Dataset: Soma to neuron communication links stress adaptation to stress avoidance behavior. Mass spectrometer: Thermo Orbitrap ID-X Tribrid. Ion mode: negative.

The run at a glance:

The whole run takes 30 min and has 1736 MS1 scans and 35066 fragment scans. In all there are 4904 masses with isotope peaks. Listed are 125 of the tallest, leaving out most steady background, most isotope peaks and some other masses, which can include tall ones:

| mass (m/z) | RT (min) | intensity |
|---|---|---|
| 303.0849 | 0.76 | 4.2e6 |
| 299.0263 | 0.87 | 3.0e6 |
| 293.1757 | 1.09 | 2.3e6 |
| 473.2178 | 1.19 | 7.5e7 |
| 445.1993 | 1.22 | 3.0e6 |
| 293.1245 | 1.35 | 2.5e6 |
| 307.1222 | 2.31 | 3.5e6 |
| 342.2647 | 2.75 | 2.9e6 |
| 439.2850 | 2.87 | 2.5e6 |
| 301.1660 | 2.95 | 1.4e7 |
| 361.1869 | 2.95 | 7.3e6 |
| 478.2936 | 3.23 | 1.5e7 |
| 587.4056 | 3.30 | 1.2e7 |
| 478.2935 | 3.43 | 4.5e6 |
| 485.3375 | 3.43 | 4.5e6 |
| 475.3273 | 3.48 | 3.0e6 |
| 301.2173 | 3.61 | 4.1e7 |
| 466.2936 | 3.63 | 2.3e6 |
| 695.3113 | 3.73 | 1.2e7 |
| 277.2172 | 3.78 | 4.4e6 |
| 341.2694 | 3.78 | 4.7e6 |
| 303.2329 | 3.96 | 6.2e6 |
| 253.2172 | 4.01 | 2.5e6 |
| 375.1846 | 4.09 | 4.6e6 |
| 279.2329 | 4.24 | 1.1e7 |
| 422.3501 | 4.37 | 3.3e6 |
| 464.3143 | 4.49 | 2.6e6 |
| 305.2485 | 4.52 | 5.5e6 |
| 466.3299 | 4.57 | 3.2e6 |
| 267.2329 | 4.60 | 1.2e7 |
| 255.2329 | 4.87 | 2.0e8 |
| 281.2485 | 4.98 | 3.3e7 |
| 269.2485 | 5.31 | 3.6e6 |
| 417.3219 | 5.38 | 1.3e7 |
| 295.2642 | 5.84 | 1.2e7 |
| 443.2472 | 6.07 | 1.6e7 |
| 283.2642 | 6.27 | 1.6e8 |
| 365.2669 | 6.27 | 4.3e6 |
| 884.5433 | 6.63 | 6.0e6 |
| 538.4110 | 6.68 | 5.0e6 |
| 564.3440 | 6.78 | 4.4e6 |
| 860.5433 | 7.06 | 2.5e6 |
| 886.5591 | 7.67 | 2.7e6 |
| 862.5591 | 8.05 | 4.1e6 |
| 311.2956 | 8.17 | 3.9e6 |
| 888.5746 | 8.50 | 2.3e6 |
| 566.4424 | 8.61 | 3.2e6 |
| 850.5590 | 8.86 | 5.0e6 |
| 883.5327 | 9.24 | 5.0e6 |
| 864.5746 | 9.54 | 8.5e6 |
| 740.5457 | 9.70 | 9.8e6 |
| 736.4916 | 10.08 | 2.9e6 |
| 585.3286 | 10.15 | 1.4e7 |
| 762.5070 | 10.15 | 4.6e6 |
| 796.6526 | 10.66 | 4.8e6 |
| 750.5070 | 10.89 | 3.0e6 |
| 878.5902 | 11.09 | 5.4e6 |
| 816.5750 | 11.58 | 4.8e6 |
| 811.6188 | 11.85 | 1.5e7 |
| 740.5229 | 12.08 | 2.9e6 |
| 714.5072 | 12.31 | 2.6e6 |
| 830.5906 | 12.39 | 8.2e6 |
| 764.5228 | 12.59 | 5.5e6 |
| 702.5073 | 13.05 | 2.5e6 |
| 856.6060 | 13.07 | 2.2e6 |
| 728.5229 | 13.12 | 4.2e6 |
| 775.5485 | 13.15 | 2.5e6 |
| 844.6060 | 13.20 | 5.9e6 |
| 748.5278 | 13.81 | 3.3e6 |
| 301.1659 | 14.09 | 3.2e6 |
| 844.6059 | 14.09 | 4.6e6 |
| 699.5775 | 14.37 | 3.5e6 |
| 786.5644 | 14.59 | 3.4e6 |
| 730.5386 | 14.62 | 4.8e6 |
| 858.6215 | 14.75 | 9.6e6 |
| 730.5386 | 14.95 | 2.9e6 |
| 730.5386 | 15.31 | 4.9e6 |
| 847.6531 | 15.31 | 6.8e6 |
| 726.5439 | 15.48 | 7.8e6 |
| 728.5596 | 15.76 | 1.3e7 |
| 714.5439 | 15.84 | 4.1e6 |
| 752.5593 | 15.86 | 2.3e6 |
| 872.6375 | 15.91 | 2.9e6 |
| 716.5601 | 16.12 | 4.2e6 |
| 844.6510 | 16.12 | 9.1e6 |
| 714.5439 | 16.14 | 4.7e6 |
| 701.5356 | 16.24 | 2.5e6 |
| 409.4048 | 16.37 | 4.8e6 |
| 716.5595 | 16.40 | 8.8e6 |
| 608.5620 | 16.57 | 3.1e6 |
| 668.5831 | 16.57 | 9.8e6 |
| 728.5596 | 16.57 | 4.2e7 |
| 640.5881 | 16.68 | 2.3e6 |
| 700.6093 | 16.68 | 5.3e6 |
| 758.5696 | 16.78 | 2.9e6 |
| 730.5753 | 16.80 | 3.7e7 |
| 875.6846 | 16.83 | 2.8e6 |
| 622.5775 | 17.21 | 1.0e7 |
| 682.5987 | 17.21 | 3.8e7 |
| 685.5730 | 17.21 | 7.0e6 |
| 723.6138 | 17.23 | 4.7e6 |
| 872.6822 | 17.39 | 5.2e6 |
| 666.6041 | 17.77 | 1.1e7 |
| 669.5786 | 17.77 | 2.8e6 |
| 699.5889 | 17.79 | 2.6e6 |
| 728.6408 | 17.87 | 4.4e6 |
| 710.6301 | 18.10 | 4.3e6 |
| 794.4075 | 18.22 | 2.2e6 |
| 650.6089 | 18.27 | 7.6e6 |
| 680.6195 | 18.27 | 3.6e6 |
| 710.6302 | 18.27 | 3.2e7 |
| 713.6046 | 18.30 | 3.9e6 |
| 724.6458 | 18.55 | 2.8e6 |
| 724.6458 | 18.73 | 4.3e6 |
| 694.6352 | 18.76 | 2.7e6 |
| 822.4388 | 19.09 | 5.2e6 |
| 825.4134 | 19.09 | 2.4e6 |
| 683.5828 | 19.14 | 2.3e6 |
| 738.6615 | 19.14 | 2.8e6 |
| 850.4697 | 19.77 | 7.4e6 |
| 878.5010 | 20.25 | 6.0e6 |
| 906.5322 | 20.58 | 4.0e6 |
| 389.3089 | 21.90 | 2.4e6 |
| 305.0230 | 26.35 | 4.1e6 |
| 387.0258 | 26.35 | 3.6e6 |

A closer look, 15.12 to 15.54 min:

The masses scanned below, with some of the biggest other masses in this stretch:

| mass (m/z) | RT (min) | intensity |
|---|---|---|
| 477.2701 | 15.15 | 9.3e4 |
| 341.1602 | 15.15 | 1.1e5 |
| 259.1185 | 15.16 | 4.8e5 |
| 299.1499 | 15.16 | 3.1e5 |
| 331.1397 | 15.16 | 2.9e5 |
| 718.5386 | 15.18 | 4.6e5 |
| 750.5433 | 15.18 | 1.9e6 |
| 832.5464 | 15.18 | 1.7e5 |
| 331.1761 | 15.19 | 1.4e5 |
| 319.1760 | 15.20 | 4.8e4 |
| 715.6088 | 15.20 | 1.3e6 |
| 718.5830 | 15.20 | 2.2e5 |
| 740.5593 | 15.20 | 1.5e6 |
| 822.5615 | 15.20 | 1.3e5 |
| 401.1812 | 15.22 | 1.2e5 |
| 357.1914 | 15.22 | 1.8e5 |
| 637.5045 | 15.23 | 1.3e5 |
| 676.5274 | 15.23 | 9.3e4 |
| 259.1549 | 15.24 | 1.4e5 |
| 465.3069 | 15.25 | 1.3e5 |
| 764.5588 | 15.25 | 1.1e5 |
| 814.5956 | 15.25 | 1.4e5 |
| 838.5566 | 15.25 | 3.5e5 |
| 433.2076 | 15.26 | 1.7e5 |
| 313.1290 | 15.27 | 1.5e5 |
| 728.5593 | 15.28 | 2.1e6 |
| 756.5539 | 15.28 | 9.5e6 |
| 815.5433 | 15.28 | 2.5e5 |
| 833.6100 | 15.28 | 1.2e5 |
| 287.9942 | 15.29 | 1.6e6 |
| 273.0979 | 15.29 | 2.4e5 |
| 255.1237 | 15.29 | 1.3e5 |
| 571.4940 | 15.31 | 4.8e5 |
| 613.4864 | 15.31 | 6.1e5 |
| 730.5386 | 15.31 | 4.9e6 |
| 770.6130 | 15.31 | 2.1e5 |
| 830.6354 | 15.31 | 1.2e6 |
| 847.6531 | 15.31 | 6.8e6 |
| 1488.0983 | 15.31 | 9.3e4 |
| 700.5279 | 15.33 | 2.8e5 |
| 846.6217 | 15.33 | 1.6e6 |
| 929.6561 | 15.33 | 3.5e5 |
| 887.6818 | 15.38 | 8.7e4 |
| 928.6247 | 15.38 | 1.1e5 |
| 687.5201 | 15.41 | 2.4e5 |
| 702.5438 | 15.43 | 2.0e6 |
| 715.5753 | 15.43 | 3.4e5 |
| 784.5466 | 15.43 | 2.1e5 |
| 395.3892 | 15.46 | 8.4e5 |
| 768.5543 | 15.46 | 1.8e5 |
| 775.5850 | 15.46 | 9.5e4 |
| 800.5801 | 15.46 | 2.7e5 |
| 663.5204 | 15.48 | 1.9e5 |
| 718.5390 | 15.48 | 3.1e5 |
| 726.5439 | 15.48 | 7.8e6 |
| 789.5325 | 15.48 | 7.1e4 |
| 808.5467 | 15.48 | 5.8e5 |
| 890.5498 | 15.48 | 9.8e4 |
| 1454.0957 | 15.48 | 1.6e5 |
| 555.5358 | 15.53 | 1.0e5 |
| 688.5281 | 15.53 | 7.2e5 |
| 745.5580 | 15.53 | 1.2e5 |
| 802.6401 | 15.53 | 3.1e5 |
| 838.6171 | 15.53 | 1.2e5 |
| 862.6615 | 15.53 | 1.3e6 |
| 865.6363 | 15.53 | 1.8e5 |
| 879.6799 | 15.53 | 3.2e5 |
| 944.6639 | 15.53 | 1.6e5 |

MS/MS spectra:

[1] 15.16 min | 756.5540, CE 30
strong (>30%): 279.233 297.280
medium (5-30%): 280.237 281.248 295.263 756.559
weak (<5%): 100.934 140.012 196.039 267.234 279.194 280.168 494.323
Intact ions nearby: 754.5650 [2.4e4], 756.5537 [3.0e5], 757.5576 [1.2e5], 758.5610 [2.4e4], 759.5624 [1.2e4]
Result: Fragments are those of a phosphatidylethanolamine. Mass fits PE 37:2, C42H80NO8P, as [M-H]-. Only the total of carbons and double bonds is known.
Peak assignments:
- 756.559 C42H79NO8P- precursor
- 297.280 C19H37O2-
- 281.248 C18H33O2-
- 279.233 C18H31O2-
- 267.234 C17H31O2-
- 140.012 C2H7NO4P-

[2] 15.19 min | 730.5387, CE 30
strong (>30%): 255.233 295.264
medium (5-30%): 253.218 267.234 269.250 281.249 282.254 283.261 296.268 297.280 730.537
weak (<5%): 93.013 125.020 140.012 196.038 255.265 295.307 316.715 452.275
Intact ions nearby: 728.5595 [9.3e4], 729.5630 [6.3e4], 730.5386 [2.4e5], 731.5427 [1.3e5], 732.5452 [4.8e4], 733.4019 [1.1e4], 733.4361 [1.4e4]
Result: The fragments point to phosphatidylethanolamine: PE 16:0_19:1, C40H78NO8P, [M-H]-.
Peak assignments:
- 730.537 C40H77NO8P- precursor
- 297.280 C19H37O2-
- 295.264 C19H35O2-
- 281.249 C18H33O2-
- 269.250 C17H33O2-
- 267.234 C17H31O2-
- 255.233 C16H31O2-
- 253.218 C16H29O2-
- 140.012 C2H7NO4P-

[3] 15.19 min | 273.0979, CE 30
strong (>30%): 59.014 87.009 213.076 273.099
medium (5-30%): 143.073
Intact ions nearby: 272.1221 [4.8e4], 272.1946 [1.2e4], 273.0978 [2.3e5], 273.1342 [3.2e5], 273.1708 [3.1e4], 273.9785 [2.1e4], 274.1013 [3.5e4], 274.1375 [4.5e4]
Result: The ion is C12H17O7-.
Peak assignments:
- 273.099 C12H17O7- precursor
- 213.076 C10H13O5- loss of C2H4O2
- 87.009 C3H3O3- loss of C9H14O4
- 59.014 C2H3O2-

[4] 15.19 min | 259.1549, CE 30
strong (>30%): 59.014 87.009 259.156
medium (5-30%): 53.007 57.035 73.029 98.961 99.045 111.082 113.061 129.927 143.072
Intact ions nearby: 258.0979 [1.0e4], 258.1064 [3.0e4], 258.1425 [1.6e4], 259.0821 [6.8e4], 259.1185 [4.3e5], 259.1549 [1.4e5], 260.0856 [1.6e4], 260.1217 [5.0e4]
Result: The ion is C13H23O5-.
Peak assignments:
- 259.156 C13H23O5- precursor
- 143.072 C7H11O3- loss of C6H12O2
- 113.061 C6H9O2- loss of C7H14O3
- 111.082 C7H11O- loss of C6H12O4
- 99.045 C5H7O2- loss of C8H16O3
- 87.009 C3H3O3- loss of C10H20O2
- 73.029 C3H5O2- loss of C10H18O3
- 59.014 C2H3O2-
- 57.035 C3H5O-

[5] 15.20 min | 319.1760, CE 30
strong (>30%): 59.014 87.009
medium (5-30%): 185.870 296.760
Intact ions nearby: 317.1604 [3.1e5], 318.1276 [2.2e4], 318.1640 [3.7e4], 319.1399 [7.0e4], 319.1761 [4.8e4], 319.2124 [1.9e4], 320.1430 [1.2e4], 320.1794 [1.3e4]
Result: The ion is C15H27O7-.
Peak assignments:
- 87.009 C3H3O3-
- 59.014 C2H3O2-

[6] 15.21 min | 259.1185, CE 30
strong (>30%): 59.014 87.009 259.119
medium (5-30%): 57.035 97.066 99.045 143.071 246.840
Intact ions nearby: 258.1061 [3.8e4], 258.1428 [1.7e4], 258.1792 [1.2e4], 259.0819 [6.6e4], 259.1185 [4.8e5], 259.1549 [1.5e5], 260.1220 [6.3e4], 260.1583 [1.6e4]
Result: The ion is C12H19O6-.
Peak assignments:
- 259.119 C12H19O6- precursor
- 143.071 C7H11O3- loss of C5H8O3
- 99.045 C5H7O2- loss of C7H12O4
- 97.066 C6H9O- loss of C6H10O5
- 87.009 C3H3O3- loss of C9H16O3
- 59.014 C2H3O2-
- 57.035 C3H5O-

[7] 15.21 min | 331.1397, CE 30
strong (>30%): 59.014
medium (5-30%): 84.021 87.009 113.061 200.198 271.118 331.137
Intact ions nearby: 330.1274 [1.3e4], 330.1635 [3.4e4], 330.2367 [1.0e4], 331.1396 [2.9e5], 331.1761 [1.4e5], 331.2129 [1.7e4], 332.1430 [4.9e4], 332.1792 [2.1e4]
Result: The ion is C15H23O8-.
Peak assignments:
- 331.137 C15H23O8- precursor
- 271.118 C13H19O6- loss of C2H4O2
- 113.061 C6H9O2-
- 87.009 C3H3O3-
- 59.014 C2H3O2-

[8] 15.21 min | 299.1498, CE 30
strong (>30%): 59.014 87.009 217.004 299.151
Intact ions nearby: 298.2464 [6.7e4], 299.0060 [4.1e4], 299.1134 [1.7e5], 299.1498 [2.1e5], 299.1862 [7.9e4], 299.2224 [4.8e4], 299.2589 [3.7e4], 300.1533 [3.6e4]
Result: Best ion formula, uncertain: C15H23O6-. This scan alone may not settle the call. The spectrum may be mixed.
Peak assignments:
- 299.151 C15H23O6- precursor
- 87.009 C3H3O3-
- 59.014 C2H3O2-

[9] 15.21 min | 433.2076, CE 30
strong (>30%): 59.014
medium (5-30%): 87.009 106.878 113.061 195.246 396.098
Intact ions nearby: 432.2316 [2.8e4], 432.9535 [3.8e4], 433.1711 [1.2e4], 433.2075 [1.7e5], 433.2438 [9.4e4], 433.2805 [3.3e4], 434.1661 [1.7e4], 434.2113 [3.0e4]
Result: Best ion formula, uncertain: C20H33O10-. The spectrum may be mixed.
Peak assignments:
- 113.061 C6H9O2-
- 87.009 C3H3O3-
- 59.014 C2H3O2-

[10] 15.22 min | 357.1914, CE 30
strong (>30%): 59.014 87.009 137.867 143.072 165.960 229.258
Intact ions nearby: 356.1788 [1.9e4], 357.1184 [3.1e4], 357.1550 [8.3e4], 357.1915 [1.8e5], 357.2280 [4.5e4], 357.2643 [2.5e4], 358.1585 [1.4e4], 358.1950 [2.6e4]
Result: The ion is C18H29O7-.
Peak assignments:
- 143.072 C7H11O3-
- 87.009 C3H3O3-
- 59.014 C2H3O2-

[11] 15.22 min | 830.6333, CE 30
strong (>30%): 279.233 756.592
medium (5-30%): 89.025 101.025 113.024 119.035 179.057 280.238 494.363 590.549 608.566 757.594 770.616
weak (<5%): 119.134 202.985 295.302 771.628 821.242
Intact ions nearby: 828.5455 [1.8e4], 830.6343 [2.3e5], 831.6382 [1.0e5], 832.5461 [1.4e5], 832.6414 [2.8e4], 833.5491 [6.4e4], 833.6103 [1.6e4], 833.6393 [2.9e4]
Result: Likely formula C44H85NO9 ([M+CH3COO]-, ion C46H88NO11-). Class: Fatty Acyls. This scan alone may not settle the call.
Peak assignments:
- 770.616 C44H84NO9- loss of C2H4O2
- 494.363 C29H50O6-•
- 279.233 C18H31O2-
- 179.057 C6H11O6-
- 119.035 C4H7O4-
- 113.024 C5H5O3-
- 101.025 C4H5O3-
- 89.025 C3H5O3-

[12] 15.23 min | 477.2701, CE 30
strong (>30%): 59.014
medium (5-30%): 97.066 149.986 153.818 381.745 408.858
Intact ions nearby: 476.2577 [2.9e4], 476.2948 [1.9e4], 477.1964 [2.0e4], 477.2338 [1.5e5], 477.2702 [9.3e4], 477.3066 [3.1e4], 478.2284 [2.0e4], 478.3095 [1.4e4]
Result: Best ion formula, uncertain: C23H41O10-. This scan alone may not settle the call. The spectrum may be mixed.
Peak assignments:
- 97.066 C6H9O-
- 59.014 C2H3O2-

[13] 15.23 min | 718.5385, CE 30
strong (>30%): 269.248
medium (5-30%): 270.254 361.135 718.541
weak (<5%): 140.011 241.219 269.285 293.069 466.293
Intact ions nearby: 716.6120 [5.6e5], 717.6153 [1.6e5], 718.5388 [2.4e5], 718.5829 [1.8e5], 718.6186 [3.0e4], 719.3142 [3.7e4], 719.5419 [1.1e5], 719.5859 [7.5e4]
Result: Likely formula C39H78NO8P ([M-H]-, ion C39H77NO8P-). Class: Glycerophospholipids.
Peak assignments:
- 718.541 C39H77NO8P- precursor
- 466.293 C22H45NO7P-
- 269.248 C17H33O2-

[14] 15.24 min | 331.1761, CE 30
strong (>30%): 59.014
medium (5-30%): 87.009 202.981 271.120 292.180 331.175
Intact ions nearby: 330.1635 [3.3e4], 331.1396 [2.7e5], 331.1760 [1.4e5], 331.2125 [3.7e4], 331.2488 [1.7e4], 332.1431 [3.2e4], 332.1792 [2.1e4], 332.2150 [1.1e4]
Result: The ion is C16H27O7-.
Peak assignments:
- 331.175 C16H27O7- precursor
- 87.009 C3H3O3-
- 59.014 C2H3O2-

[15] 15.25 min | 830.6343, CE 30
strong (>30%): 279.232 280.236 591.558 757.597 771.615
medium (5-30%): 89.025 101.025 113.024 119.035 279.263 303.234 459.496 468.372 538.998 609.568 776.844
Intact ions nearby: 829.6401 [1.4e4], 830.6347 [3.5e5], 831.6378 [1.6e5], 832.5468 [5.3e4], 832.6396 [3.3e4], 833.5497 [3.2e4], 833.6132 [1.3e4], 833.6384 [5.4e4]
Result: Tentatively the lipid HexCer 38:1;O3 (C44H85NO9, [M+CH3COO]-).

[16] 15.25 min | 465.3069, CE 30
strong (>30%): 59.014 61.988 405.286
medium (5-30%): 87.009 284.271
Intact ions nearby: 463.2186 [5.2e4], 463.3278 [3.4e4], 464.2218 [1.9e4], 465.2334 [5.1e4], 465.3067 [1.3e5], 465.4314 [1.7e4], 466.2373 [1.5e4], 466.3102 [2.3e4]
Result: Neutral losses: C2H4O2 to 405.286.

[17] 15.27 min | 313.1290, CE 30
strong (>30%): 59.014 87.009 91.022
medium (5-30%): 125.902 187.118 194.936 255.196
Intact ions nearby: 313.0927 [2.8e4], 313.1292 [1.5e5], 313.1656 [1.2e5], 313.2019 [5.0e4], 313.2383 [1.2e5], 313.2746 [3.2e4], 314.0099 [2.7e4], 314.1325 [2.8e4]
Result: Best ion formula, uncertain: C15H21O7-. This scan alone may not settle the call. The spectrum may be mixed.
Peak assignments:
- 87.009 C3H3O3-
- 59.014 C2H3O2-

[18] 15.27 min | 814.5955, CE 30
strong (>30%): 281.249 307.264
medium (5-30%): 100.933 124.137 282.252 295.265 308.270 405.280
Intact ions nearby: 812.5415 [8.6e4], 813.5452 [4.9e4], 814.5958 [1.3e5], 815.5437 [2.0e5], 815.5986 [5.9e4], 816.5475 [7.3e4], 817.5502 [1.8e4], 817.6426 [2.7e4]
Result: Likely formula C45H86NO9P ([M-H]-, ion C45H85NO9P-). Class: Glycerophospholipids.
Peak assignments:
- 405.280 C28H37O2-
- 307.264 C20H35O2-
- 295.265 C19H35O2-
- 281.249 C18H33O2-

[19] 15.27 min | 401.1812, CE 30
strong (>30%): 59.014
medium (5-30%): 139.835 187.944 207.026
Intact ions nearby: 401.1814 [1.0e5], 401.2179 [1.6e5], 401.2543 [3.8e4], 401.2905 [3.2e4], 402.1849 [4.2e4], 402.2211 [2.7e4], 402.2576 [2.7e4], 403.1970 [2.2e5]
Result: Best ion formula, uncertain: C19H29O9-. The spectrum may be mixed.
Peak assignments:
- 59.014 C2H3O2-

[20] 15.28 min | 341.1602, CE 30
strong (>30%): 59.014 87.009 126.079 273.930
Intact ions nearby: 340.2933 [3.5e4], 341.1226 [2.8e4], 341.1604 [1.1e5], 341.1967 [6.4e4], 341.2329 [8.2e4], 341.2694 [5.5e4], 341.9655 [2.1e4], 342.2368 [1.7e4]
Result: Best ion formula, uncertain: C17H25O7-. The spectrum may be mixed.

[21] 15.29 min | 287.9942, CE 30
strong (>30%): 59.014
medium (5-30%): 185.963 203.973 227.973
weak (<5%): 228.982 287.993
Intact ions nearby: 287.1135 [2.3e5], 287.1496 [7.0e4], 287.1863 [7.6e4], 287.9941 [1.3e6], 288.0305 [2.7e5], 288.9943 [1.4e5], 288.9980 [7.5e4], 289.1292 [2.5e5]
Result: Neutral losses: C2H4O2 to 227.973. Tentative formulas, best first: C8H8N3O5P2- 0.67; C6H11NO8PS- 0.17. If right, neutral C8H9N3O5P2, [M-H]-. Assuming C8H8N3O5P2-: fragment formulas: 227.973 C6H4N3O3P2-, 203.973 C4H4N3O3P2-, 59.014 C2H3O2-.

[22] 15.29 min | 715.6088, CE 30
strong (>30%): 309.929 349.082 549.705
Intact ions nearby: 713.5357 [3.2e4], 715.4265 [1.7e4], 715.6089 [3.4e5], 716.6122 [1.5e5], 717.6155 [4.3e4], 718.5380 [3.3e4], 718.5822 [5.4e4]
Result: Best ion formula, uncertain: C42H83O8-. This scan alone may not settle the call. Some main peaks are unassigned, so the spectrum may be mixed.

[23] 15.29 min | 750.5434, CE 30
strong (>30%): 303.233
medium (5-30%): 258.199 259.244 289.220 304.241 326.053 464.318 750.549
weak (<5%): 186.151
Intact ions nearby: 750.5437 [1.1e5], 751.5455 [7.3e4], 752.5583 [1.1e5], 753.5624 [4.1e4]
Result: Probably PE O-38:5, C43H78NO7P, as [M-H]-.
Peak assignments:
- 750.549 C43H77NO7P- precursor
- 303.233 C20H31O2-
- 259.244 C19H31-
- 186.151 C10H20NO2-

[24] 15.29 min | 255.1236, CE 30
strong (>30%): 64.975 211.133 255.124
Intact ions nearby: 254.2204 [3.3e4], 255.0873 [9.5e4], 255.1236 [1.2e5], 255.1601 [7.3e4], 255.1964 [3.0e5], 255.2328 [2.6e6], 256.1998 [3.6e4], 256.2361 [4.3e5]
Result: The ion is C13H19O5-. This scan alone may not settle the call. The spectrum may be mixed.
Peak assignments:
- 255.124 C13H19O5- precursor
- 211.133 C12H19O3- loss of CO2

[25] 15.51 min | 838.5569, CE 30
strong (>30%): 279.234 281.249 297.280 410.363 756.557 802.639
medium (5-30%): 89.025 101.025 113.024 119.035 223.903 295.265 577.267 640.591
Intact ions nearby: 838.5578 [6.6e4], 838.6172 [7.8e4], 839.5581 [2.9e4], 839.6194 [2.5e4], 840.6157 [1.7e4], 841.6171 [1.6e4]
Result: This mass peaks at the same time as that of scan 1, and the two masses fit one molecule, C42H80NO8P, as [M-H]- there and [M-H+CH3COONa]- here. Going by this scan only: Unknown. The spectrum may be mixed.

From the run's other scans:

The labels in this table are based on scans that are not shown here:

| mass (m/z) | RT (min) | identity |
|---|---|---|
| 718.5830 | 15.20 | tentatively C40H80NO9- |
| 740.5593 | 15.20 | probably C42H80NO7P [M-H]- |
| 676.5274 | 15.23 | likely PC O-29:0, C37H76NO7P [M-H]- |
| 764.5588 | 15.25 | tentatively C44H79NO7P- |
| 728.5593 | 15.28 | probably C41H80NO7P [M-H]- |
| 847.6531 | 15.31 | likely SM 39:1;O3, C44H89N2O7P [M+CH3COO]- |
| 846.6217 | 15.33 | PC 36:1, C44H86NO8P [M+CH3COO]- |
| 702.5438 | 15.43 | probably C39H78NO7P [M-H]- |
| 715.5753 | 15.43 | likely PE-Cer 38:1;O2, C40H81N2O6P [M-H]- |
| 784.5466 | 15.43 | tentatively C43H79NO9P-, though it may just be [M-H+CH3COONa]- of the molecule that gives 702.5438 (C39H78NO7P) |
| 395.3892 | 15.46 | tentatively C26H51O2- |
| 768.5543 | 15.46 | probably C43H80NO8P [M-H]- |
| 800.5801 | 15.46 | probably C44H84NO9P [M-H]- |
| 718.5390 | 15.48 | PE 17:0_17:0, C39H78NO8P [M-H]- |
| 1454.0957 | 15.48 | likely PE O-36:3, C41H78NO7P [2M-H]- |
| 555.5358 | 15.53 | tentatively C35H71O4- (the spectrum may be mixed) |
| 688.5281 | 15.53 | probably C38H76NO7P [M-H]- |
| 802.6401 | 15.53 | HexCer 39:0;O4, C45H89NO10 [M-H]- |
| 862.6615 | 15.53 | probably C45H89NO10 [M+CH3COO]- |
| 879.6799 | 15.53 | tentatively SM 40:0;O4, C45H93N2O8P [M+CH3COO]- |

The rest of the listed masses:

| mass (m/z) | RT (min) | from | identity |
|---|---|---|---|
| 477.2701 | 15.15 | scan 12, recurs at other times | tentatively C23H41O10- (the spectrum may be mixed) (perhaps background, or a peak's tail) |
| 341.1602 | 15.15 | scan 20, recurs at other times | tentatively C17H25O7- (the spectrum may be mixed) (perhaps background, or a peak's tail) |
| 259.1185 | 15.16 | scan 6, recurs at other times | C12H19O6- (perhaps background, or a peak's tail) |
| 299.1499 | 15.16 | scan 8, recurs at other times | tentatively C15H23O6- (the spectrum may be mixed) (perhaps background, or a peak's tail) |
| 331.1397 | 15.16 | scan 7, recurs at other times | C15H23O8- (perhaps background, or a peak's tail) |
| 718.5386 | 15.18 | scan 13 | probably C39H78NO8P [M-H]- |
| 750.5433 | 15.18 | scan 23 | likely PE O-38:5, C43H78NO7P [M-H]- |
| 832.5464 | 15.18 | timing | probably [M-H+CH3COONa]- of the molecule that gives 750.5433 (likely PE O-38:5) |
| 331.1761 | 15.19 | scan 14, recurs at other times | C16H27O7- (perhaps background, or a peak's tail) |
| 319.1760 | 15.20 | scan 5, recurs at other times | C15H27O7- (perhaps background, or a peak's tail) |
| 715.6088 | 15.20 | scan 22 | tentatively C42H83O8- (the spectrum may be mixed) |
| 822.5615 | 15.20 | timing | probably [M-H+CH3COONa]- of the molecule that gives 740.5593 (C42H80NO7P) |
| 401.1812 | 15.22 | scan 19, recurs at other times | tentatively C19H29O9- (the spectrum may be mixed) (perhaps background, or a peak's tail) |
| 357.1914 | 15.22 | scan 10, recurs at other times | C18H29O7- (perhaps background, or a peak's tail) |
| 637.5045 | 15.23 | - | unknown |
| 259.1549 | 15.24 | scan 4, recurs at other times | C13H23O5- (perhaps background, or a peak's tail) |
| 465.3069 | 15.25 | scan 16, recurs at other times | unknown (perhaps background, or a peak's tail) |
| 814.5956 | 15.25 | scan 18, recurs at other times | probably C45H86NO9P [M-H]- (perhaps background, or a peak's tail) |
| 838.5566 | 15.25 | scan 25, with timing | probably [M-H+CH3COONa]- of the molecule that gives 756.5539 (PE 37:2) |
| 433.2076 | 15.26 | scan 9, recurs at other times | tentatively C20H33O10- (the spectrum may be mixed) (perhaps background, or a peak's tail) |
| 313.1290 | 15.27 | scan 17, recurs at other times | tentatively C15H21O7- (the spectrum may be mixed) (perhaps background, or a peak's tail) |
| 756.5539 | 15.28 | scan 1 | PE 37:2, C42H80NO8P [M-H]- |
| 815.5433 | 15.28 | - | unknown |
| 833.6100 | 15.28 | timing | probably [M+NO3]- of the molecule that gives 830.6354 (tentatively HexCer 38:1;O3) |
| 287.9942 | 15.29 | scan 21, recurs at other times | unknown (perhaps background, or a peak's tail) |
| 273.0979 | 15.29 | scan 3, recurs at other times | C12H17O7- (perhaps background, or a peak's tail) |
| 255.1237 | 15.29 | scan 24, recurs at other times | probably C13H19O5- (the spectrum may be mixed) (perhaps background, or a peak's tail) |
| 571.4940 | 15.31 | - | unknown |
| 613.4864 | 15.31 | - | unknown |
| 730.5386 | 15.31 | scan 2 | PE 16:0_19:1, C40H78NO8P [M-H]- |
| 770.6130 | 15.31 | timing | probably [M-H]- of the molecule that gives 830.6354 (tentatively HexCer 38:1;O3) |
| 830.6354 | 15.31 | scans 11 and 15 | tentatively HexCer 38:1;O3, C44H85NO9 [M+CH3COO]- |
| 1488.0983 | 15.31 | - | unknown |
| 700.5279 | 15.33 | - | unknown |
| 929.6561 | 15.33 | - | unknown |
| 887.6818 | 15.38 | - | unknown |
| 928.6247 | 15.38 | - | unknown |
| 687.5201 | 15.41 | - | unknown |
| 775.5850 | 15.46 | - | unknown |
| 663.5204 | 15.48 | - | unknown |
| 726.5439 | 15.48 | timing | probably [M-H]- of the molecule that gives 1454.0957 (likely PE O-36:3) |
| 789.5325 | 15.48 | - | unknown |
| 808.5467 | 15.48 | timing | probably [M-H+CH3COONa]- of the molecule that gives 1454.0957 (likely PE O-36:3) |
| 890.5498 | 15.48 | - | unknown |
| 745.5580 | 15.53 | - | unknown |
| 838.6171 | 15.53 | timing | probably [M+Cl]- of the molecule that gives 802.6401 (HexCer 39:0;O4) |
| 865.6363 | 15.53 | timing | probably [M+NO3]- of the molecule that gives 802.6401 (HexCer 39:0;O4) |
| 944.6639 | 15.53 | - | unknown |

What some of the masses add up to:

- At 15.18 min, 2 masses probably come from one molecule, likely PE O-38:5 (C43H78NO7P): 750.5433 [M-H]- and 832.5464 [M-H+CH3COONa]-.
- At 15.20 min, 2 masses probably come from one molecule, C42H80NO7P: 740.5593 [M-H]- and 822.5615 [M-H+CH3COONa]-.
- At 15.28 min, 2 masses probably come from one molecule, PE 37:2 (C42H80NO8P): 756.5539 [M-H]- and 838.5566 [M-H+CH3COONa]-.
- At 15.31 min, 3 masses probably come from one molecule, tentatively HexCer 38:1;O3 (C44H85NO9): 830.6354 [M+CH3COO]-, 770.6130 [M-H]- and 833.6100 [M+NO3]-.
- At 15.48 min, 3 masses probably come from one molecule, likely PE O-36:3 (C41H78NO7P): 1454.0957 [2M-H]-, 726.5439 [M-H]- and 808.5467 [M-H+CH3COONa]-.
- At 15.53 min, 3 masses probably come from one molecule, HexCer 39:0;O4 (C45H89NO10): 802.6401 [M-H]-, 838.6171 [M+Cl]- and 865.6363 [M+NO3]-.